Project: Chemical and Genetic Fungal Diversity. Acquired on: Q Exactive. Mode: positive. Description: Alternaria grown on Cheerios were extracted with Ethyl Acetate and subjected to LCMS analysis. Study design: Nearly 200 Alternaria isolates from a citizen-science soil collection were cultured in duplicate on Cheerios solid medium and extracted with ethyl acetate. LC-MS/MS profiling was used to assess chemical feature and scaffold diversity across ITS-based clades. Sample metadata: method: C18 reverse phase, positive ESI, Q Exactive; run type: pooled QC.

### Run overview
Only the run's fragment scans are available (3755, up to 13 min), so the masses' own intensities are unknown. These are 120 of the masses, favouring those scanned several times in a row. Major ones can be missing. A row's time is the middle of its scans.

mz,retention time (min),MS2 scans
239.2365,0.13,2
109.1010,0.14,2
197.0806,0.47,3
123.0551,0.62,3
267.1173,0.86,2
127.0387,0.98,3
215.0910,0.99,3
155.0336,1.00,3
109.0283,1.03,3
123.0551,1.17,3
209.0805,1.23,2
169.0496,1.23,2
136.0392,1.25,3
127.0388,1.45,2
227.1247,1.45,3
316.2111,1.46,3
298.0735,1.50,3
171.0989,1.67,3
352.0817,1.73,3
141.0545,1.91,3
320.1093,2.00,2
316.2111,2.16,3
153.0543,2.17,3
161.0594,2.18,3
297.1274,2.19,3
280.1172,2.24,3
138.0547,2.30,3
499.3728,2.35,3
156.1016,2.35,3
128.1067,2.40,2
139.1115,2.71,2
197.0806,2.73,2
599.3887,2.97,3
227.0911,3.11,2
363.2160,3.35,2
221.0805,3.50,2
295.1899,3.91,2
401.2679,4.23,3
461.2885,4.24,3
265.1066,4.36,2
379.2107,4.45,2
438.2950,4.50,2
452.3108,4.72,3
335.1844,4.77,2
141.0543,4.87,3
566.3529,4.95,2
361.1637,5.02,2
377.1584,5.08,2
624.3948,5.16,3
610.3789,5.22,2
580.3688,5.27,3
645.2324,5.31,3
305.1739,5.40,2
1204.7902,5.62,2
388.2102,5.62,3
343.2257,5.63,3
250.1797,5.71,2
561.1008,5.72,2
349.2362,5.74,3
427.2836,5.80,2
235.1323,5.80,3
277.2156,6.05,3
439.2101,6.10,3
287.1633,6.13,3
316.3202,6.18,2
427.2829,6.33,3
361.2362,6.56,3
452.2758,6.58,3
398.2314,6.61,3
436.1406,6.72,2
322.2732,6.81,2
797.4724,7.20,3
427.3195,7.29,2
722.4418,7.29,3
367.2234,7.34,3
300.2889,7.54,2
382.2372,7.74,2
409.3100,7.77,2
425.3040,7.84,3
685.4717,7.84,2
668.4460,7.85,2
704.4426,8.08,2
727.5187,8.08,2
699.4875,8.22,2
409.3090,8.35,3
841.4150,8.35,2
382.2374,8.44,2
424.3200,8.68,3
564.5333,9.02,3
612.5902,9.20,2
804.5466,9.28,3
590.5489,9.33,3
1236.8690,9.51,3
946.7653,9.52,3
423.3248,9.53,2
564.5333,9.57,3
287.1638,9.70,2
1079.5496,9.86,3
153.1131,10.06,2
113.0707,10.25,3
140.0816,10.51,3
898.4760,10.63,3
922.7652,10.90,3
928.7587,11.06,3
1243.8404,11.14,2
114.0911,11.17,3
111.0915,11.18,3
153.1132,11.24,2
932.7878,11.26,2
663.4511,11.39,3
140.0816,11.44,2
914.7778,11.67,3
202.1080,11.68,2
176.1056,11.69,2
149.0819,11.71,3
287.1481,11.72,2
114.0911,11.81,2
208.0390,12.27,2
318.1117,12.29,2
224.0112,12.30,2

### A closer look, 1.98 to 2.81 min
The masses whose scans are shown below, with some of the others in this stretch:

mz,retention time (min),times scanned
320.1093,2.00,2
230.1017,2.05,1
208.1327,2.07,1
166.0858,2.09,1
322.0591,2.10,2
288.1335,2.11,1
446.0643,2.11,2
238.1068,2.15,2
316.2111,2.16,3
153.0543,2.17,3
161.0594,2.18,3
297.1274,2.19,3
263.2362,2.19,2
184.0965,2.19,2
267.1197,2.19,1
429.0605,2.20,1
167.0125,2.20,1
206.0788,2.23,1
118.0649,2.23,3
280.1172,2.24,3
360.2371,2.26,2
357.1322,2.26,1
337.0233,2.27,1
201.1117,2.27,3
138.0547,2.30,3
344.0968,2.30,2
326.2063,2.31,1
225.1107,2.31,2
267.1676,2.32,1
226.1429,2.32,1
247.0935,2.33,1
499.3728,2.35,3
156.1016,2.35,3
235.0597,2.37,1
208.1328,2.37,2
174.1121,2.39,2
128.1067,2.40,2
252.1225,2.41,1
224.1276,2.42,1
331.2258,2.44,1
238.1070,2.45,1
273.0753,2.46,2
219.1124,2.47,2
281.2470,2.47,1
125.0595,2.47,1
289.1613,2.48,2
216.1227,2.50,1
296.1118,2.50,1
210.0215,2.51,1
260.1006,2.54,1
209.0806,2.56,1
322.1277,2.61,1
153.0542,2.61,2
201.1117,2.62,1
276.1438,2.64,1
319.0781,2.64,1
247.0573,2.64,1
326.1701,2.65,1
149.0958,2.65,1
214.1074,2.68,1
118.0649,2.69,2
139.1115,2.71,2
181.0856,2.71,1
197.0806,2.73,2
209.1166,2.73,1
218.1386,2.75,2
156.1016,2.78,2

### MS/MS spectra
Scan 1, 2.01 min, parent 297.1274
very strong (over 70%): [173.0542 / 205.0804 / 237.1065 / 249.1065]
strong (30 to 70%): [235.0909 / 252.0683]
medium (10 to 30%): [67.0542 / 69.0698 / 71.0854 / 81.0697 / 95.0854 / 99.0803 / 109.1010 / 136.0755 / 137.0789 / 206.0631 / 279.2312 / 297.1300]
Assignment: Best ion formula, uncertain: C9H18N6NaO4+.
Ranked candidates for C9H18N6O4 [M+Na]+: 8% COCNc1nc(NCOC)nc(N(CO)CO)n1 | 7% COCN(COC)c1nc(N)nc(N(CO)CO)n1 | 7% COCN(CO)c1nc(N)nc(N(CO)COC)n1 (in silico) | 78% other
Fragment ions: 297.1300: C9H18N6NaO4+ precursor | 249.1065: C8H14N6NaO2+ | 237.1065: C7H14N6NaO2+ | 235.0909: C7H12N6NaO2+ | 205.0804: C6H10N6NaO+ | 137.0789: C4H10N4Na+ | 71.0854: C5H11+ | 69.0698: C5H9+ | 67.0542: C5H7+

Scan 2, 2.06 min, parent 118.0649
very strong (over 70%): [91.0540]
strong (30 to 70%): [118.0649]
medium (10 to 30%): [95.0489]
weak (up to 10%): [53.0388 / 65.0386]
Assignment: The ion is C8H8N+.
Fragment ions: 118.0649: C8H8N+ precursor | 91.0540: C7H7+ | 65.0386: C5H5+ | 53.0388: C4H5+

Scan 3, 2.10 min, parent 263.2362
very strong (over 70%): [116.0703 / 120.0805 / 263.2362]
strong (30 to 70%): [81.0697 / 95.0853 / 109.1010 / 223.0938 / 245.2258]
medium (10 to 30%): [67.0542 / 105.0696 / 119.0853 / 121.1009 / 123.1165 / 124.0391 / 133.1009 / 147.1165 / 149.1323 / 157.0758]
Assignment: Neutral losses: H2O to 245.2258. Low-mass fragments fit 149.1323 C11H17+, 147.1165 C11H15+, 133.1009 C10H13+, 123.1165 C9H15+, 121.1009 C9H13+, 119.0853 C9H11+, 109.1010 C8H13+, 105.0696 C8H9+, 95.0853 C7H11+, 81.0697 C6H9+, 67.0542 C5H7+.

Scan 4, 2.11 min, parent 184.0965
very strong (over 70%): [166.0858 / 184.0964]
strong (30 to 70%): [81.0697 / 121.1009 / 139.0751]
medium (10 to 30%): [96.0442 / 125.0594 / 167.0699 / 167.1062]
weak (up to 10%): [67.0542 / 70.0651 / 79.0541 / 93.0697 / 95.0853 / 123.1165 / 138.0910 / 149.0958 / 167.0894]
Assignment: The ion is C9H14NO3+.
Fragment ions: 184.0964: C9H14NO3+ precursor | 167.0699: C9H11O3+ | 166.0858: C9H12NO2+ | 139.0751: C8H11O2+ | 138.0910: C8H12NO+ | 125.0594: C7H9O2+ | 96.0442: C5H6NO+ | 95.0853: C7H11+ | 93.0697: C7H9+ | 81.0697: C6H9+ | 79.0541: C6H7+ | 70.0651: C4H8N+ | 67.0542: C5H7+

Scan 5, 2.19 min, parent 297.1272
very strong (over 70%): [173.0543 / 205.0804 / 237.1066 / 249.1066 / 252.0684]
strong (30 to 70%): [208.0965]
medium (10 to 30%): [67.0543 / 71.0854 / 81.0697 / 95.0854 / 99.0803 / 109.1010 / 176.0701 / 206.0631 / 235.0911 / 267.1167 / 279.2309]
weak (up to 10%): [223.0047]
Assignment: Best ion formula, uncertain: C9H18N6NaO4+. A better scan would help confirm this.
Ranked candidates for C9H18N6O4 [M+Na]+: 8% COCN(CO)c1nc(N)nc(N(CO)COC)n1 (in silico) | 5% COCN(COC)c1nc(N)nc(N(CO)CO)n1 | 4% COCNc1nc(NCOC)nc(N(CO)CO)n1 | 83% other
Fragment ions: 267.1167: C8H16N6NaO3+ | 249.1066: C8H14N6NaO2+ | 237.1066: C7H14N6NaO2+ | 235.0911: C7H12N6NaO2+ | 205.0804: C6H10N6NaO+ | 71.0854: C5H11+ | 67.0543: C5H7+

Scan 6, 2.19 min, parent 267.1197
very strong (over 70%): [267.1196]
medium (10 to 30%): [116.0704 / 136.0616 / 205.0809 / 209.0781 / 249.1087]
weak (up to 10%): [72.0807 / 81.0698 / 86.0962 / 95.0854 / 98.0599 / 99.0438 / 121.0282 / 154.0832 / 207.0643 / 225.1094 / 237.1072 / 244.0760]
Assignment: Neutral losses: H2O to 249.1087, C2H2O to 225.1094. Candidate ion formulas, none certain: C10H15N6O3+, score 0.57. The first would be C10H14N6O3 as [M+H]+. If C10H15N6O3+: fragment formulas: 249.1087 C10H13N6O2+, 225.1094 C8H13N6O2+, 209.0781 C7H9N6O2+, 136.0616 C5H6N5+, 116.0704 C5H10NO2+, 99.0438 C5H7O2+, 98.0599 C5H8NO+, 86.0962 C5H12N+, 81.0698 C6H9+, 72.0807 C4H10N+.

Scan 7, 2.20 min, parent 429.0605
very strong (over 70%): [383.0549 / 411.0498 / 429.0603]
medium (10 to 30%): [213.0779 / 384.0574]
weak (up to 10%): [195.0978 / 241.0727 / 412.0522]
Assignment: Neutral losses: H2O to 411.0498, CH2O2 to 383.0549.

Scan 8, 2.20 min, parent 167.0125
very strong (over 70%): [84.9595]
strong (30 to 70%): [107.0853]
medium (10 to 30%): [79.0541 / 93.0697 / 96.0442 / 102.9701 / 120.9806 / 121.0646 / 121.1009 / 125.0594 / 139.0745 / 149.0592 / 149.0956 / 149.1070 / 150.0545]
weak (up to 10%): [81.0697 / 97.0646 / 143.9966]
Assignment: Likely calcium adduct ion: CaC5H7N2O2+. A better scan would help confirm this.

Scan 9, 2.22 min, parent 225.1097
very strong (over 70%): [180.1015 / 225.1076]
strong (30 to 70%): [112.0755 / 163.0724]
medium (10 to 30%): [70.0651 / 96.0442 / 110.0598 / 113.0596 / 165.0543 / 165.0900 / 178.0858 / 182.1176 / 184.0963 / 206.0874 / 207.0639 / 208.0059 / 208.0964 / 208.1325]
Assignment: Neutral losses: C2H4O2 to 165.0900. Low-mass fragments fit 113.0596 C6H9O2+, 70.0651 C4H8N+.

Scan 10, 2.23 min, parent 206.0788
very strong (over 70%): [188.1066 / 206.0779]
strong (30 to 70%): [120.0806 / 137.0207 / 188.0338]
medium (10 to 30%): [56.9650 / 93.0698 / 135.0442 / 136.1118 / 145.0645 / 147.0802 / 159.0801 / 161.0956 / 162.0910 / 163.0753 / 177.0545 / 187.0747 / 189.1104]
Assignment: Best ion formula, uncertain: C9H13NNaO3+. A better scan would help confirm this.

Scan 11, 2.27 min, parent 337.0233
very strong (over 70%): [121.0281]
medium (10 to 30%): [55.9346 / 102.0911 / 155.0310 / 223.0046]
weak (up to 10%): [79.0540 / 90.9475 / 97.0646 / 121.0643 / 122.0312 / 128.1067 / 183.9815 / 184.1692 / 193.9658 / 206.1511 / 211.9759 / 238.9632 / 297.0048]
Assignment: Low-mass fragments fit 128.1067 C7H14NO+, 102.0911 C5H12NO+, 97.0646 C6H9O+.

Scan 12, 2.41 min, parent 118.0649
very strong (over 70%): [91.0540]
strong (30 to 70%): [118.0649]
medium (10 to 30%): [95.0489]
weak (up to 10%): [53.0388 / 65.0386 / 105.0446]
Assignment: The ion is C8H8N+.
Fragment ions: 118.0649: C8H8N+ precursor | 91.0540: C7H7+ | 65.0386: C5H5+ | 53.0388: C4H5+

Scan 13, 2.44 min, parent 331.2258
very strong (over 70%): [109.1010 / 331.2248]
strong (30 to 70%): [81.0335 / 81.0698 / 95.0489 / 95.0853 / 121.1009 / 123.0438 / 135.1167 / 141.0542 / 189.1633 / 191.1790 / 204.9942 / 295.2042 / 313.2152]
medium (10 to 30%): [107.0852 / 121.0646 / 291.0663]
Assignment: The ion is C21H31O3+. Class: Prenol lipids.
Fragment ions: 331.2248: C21H31O3+ precursor | 313.2152: C21H29O2+ | 295.2042: C21H27O+ | 191.1790: C14H23+ | 189.1633: C14H21+ | 141.0542: C7H9O3+ | 135.1167: C10H15+ | 123.0438: C7H7O2+ | 121.1009: C9H13+ | 121.0646: C8H9O+ | 109.1010: C8H13+ | 107.0852: C8H11+ | 95.0853: C7H11+ | 95.0489: C6H7O+ | 81.0698: C6H9+ | 81.0335: C5H5O+

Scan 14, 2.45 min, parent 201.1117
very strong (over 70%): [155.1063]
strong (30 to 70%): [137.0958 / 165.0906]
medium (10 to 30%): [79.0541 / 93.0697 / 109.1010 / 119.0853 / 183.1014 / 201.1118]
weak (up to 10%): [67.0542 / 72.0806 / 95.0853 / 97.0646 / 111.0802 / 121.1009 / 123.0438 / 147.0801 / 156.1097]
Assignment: C10H17O4+; most likely C10H16O4 as [M+H]+. No structure assigned.
Fragment ions: 201.1118: C10H17O4+ precursor | 183.1014: C10H15O3+ | 165.0906: C10H13O2+ | 155.1063: C9H15O2+ | 147.0801: C10H11O+ | 137.0958: C9H13O+ | 123.0438: C7H7O2+ | 121.1009: C9H13+ | 119.0853: C9H11+ | 111.0802: C7H11O+ | 109.1010: C8H13+ | 97.0646: C6H9O+ | 95.0853: C7H11+ | 93.0697: C7H9+ | 79.0541: C6H7+ | 67.0542: C5H7+

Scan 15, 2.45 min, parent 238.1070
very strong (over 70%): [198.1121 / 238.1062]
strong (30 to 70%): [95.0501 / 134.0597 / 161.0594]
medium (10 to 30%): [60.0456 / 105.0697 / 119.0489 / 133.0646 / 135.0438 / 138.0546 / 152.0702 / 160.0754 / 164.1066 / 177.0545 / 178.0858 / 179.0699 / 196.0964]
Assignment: The ion is C12H16NO4+.
Fragment ions: 238.1062: C12H16NO4+ precursor | 196.0964: C10H14NO3+ | 179.0699: C10H11O3+ | 178.0858: C10H12NO2+ | 177.0545: C10H9O3+ | 164.1066: C10H14NO+ | 161.0594: C10H9O2+ | 160.0754: C10H10NO+ | 152.0702: C8H10NO2+ | 138.0546: C7H8NO2+ | 135.0438: C8H7O2+ | 134.0597: C8H8NO+ | 133.0646: C9H9O+ | 119.0489: C8H7O+ | 105.0697: C8H9+

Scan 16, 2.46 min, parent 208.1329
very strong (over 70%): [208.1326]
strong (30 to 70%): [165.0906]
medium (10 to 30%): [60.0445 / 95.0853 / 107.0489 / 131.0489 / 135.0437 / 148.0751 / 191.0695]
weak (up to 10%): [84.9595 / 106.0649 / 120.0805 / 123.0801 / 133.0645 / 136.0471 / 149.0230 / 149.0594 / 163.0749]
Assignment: The ion is C12H18NO2+.
Fragment ions: 208.1326: C12H18NO2+ precursor | 165.0906: C10H13O2+ | 163.0749: C10H11O2+ | 149.0594: C9H9O2+ | 148.0751: C9H10NO+ | 135.0437: C8H7O2+ | 133.0645: C9H9O+ | 131.0489: C9H7O+ | 123.0801: C8H11O+ | 120.0805: C8H10N+ | 107.0489: C7H7O+ | 106.0649: C7H8N+ | 95.0853: C7H11+ | 60.0445: C2H6NO+

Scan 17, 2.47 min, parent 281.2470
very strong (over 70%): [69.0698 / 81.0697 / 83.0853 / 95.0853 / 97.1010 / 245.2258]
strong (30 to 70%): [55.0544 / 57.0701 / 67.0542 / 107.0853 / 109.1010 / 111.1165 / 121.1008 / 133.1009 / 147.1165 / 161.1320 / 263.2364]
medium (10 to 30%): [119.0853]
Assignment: The ion is C18H33O2+. Class: Fatty Acyls.
Fragment ions: 263.2364: C18H31O+ | 245.2258: C18H29+ | 147.1165: C11H15+ | 133.1009: C10H13+ | 121.1008: C9H13+ | 119.0853: C9H11+ | 111.1165: C8H15+ | 109.1010: C8H13+ | 107.0853: C8H11+ | 97.1010: C7H13+ | 95.0853: C7H11+ | 83.0853: C6H11+ | 81.0697: C6H9+ | 69.0698: C5H9+ | 67.0542: C5H7+ | 57.0701: C4H9+ | 55.0544: C4H7+

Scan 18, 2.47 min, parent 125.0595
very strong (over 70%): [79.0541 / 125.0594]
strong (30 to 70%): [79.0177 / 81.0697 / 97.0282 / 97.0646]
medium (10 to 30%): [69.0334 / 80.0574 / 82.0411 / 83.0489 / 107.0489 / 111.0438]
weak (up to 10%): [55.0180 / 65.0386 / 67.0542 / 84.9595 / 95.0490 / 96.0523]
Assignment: The ion is C7H9O2+.
Fragment ions: 125.0594: C7H9O2+ precursor | 111.0438: C6H7O2+ | 107.0489: C7H7O+ | 97.0646: C6H9O+ | 97.0282: C5H5O2+ | 95.0490: C6H7O+ | 83.0489: C5H7O+ | 81.0697: C6H9+ | 79.0541: C6H7+ | 79.0177: C5H3O+ | 69.0334: C4H5O+ | 67.0542: C5H7+ | 65.0386: C5H5+ | 55.0180: C3H3O+

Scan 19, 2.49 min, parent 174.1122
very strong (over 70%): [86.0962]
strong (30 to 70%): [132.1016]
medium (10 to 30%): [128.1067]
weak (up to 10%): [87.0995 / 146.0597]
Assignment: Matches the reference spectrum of N-acetyl-l-leucine. Formula C8H15NO3, ion [M+H]+, structure C(C)(=O)NC(CC(C)C)C(=O)O. Regioisomers cannot be ruled out by MS2. Compound class: Carboxylic acids and derivatives.
Fragment ions: 132.1016: C6H14NO2+ | 128.1067: C7H14NO+ | 86.0962: C5H12N+

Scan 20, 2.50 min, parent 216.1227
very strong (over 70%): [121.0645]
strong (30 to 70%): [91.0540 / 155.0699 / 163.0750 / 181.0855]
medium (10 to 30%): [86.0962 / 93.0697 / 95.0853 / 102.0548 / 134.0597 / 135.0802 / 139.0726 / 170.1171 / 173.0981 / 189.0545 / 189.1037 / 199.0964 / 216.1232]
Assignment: The ion is C10H18NO4+.
Fragment ions: 216.1232: C10H18NO4+ precursor | 199.0964: C10H15O4+ | 181.0855: C10H13O3+ | 170.1171: C9H16NO2+ | 163.0750: C10H11O2+ | 155.0699: C8H11O3+ | 135.0802: C9H11O+ | 121.0645: C8H9O+ | 95.0853: C7H11+ | 93.0697: C7H9+ | 91.0540: C7H7+

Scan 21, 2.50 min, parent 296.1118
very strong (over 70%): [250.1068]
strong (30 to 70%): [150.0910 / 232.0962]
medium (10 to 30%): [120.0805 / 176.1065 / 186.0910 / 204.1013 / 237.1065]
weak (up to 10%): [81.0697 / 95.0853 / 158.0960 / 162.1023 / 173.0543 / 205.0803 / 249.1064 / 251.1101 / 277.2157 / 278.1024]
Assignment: C14H18NO6+; most likely C14H17NO6 as [M+H]+. No structure assigned.
Fragment ions: 278.1024: C14H16NO5+ | 250.1068: C13H16NO4+ | 232.0962: C13H14NO3+ | 204.1013: C12H14NO2+ | 186.0910: C12H12NO+ | 176.1065: C11H14NO+ | 158.0960: C11H12N+ | 150.0910: C9H12NO+ | 120.0805: C8H10N+ | 95.0853: C7H11+ | 81.0697: C6H9+

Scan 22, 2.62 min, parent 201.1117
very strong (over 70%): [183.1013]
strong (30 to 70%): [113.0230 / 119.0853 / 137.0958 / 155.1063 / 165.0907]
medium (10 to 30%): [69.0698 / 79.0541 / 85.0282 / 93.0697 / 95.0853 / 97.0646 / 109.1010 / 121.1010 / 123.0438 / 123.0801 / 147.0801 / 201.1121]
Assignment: The ion is C10H17O4+.
Fragment ions: 201.1121: C10H17O4+ precursor | 183.1013: C10H15O3+ | 165.0907: C10H13O2+ | 155.1063: C9H15O2+ | 147.0801: C10H11O+ | 137.0958: C9H13O+ | 123.0801: C8H11O+ | 123.0438: C7H7O2+ | 121.1010: C9H13+ | 119.0853: C9H11+ | 113.0230: C5H5O3+ | 109.1010: C8H13+ | 97.0646: C6H9O+ | 95.0853: C7H11+ | 93.0697: C7H9+ | 85.0282: C4H5O2+ | 79.0541: C6H7+ | 69.0698: C5H9+

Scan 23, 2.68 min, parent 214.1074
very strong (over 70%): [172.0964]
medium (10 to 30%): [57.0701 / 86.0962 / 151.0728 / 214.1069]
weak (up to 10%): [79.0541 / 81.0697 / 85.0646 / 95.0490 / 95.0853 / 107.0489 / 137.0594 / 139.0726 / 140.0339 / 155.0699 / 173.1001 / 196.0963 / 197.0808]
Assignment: The ion is C10H16NO4+.
Fragment ions: 214.1069: C10H16NO4+ precursor | 197.0808: C10H13O4+ | 196.0963: C10H14NO3+ | 172.0964: C8H14NO3+ | 155.0699: C8H11O3+ | 140.0339: C6H6NO3+ | 107.0489: C7H7O+ | 95.0490: C6H7O+ | 86.0962: C5H12N+ | 85.0646: C5H9O+ | 81.0697: C6H9+ | 57.0701: C4H9+

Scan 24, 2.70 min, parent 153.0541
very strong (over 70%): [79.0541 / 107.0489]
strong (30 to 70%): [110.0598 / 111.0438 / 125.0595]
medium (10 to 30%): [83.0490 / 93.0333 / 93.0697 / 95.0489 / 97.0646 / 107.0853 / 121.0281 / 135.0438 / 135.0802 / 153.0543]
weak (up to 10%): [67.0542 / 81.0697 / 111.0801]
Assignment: The ion is C8H9O3+.
Fragment ions: 153.0543: C8H9O3+ precursor | 135.0438: C8H7O2+ | 125.0595: C7H9O2+ | 121.0281: C7H5O2+ | 111.0438: C6H7O2+ | 107.0489: C7H7O+ | 97.0646: C6H9O+ | 95.0489: C6H7O+ | 93.0333: C6H5O+ | 83.0490: C5H7O+ | 81.0697: C6H9+ | 79.0541: C6H7+ | 67.0542: C5H7+

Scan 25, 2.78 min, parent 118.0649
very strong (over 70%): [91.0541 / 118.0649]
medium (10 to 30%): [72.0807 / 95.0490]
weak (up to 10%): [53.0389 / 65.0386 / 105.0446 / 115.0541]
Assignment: The ion is C8H8N+.
Fragment ions: 91.0541: C7H7+ | 53.0389: C4H5+

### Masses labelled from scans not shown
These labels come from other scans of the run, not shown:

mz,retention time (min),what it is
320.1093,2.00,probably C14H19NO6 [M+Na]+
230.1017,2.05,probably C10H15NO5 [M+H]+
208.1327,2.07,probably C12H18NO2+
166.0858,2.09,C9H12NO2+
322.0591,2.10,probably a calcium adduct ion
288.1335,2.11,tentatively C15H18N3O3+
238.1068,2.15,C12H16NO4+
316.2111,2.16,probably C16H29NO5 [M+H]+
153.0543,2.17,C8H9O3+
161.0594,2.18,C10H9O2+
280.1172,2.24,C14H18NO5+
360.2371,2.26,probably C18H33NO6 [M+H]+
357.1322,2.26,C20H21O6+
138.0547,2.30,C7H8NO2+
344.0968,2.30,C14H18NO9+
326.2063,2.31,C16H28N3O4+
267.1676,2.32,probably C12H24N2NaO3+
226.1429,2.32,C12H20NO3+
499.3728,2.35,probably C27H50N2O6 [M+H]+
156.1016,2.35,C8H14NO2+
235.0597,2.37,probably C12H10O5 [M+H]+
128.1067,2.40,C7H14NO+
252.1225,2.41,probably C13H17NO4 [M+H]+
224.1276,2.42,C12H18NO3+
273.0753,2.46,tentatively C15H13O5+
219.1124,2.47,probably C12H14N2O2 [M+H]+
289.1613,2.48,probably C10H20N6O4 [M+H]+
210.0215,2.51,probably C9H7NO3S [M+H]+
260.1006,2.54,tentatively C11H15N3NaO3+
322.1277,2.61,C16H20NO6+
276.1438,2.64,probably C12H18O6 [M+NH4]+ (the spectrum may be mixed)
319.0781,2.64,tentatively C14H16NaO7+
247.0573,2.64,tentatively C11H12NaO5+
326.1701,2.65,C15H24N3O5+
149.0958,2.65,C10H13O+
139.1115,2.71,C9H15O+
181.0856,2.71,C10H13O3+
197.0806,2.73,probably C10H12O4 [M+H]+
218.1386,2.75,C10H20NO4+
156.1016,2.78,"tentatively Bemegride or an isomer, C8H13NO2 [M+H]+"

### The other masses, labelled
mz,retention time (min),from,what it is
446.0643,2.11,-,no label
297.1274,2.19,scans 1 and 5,tentatively C9H18N6NaO4+
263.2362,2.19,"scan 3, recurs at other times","no label (perhaps background, or a peak's tail)"
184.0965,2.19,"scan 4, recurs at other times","C9H14NO3+ (perhaps background, or a peak's tail)"
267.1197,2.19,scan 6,no label
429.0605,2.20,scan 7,no label
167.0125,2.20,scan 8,probably a calcium adduct ion
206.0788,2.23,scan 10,tentatively C9H13NNaO3+
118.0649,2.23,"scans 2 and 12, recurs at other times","C8H8N+ (perhaps background, or a peak's tail)"
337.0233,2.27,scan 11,no label
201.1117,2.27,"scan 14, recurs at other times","probably C10H16O4 [M+H]+ (perhaps background, or a peak's tail)"
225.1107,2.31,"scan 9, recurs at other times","no label (perhaps background, or a peak's tail)"
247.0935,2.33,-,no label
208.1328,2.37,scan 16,C12H18NO2+
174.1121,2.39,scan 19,"putatively N-acetyl-l-leucine or an isomer, C8H15NO3 [M+H]+"
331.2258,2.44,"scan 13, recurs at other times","C21H31O3+ (perhaps background, or a peak's tail)"
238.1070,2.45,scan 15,C12H16NO4+
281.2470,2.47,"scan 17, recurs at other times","C18H33O2+ (perhaps background, or a peak's tail)"
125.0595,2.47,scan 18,C7H9O2+
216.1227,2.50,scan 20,C10H18NO4+
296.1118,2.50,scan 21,probably C14H17NO6 [M+H]+
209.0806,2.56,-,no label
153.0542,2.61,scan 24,C8H9O3+
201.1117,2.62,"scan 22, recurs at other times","C10H17O4+ (perhaps background, or a peak's tail)"
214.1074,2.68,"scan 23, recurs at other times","C10H16NO4+ (perhaps background, or a peak's tail)"
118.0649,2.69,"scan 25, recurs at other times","C8H8N+ (perhaps background, or a peak's tail)"
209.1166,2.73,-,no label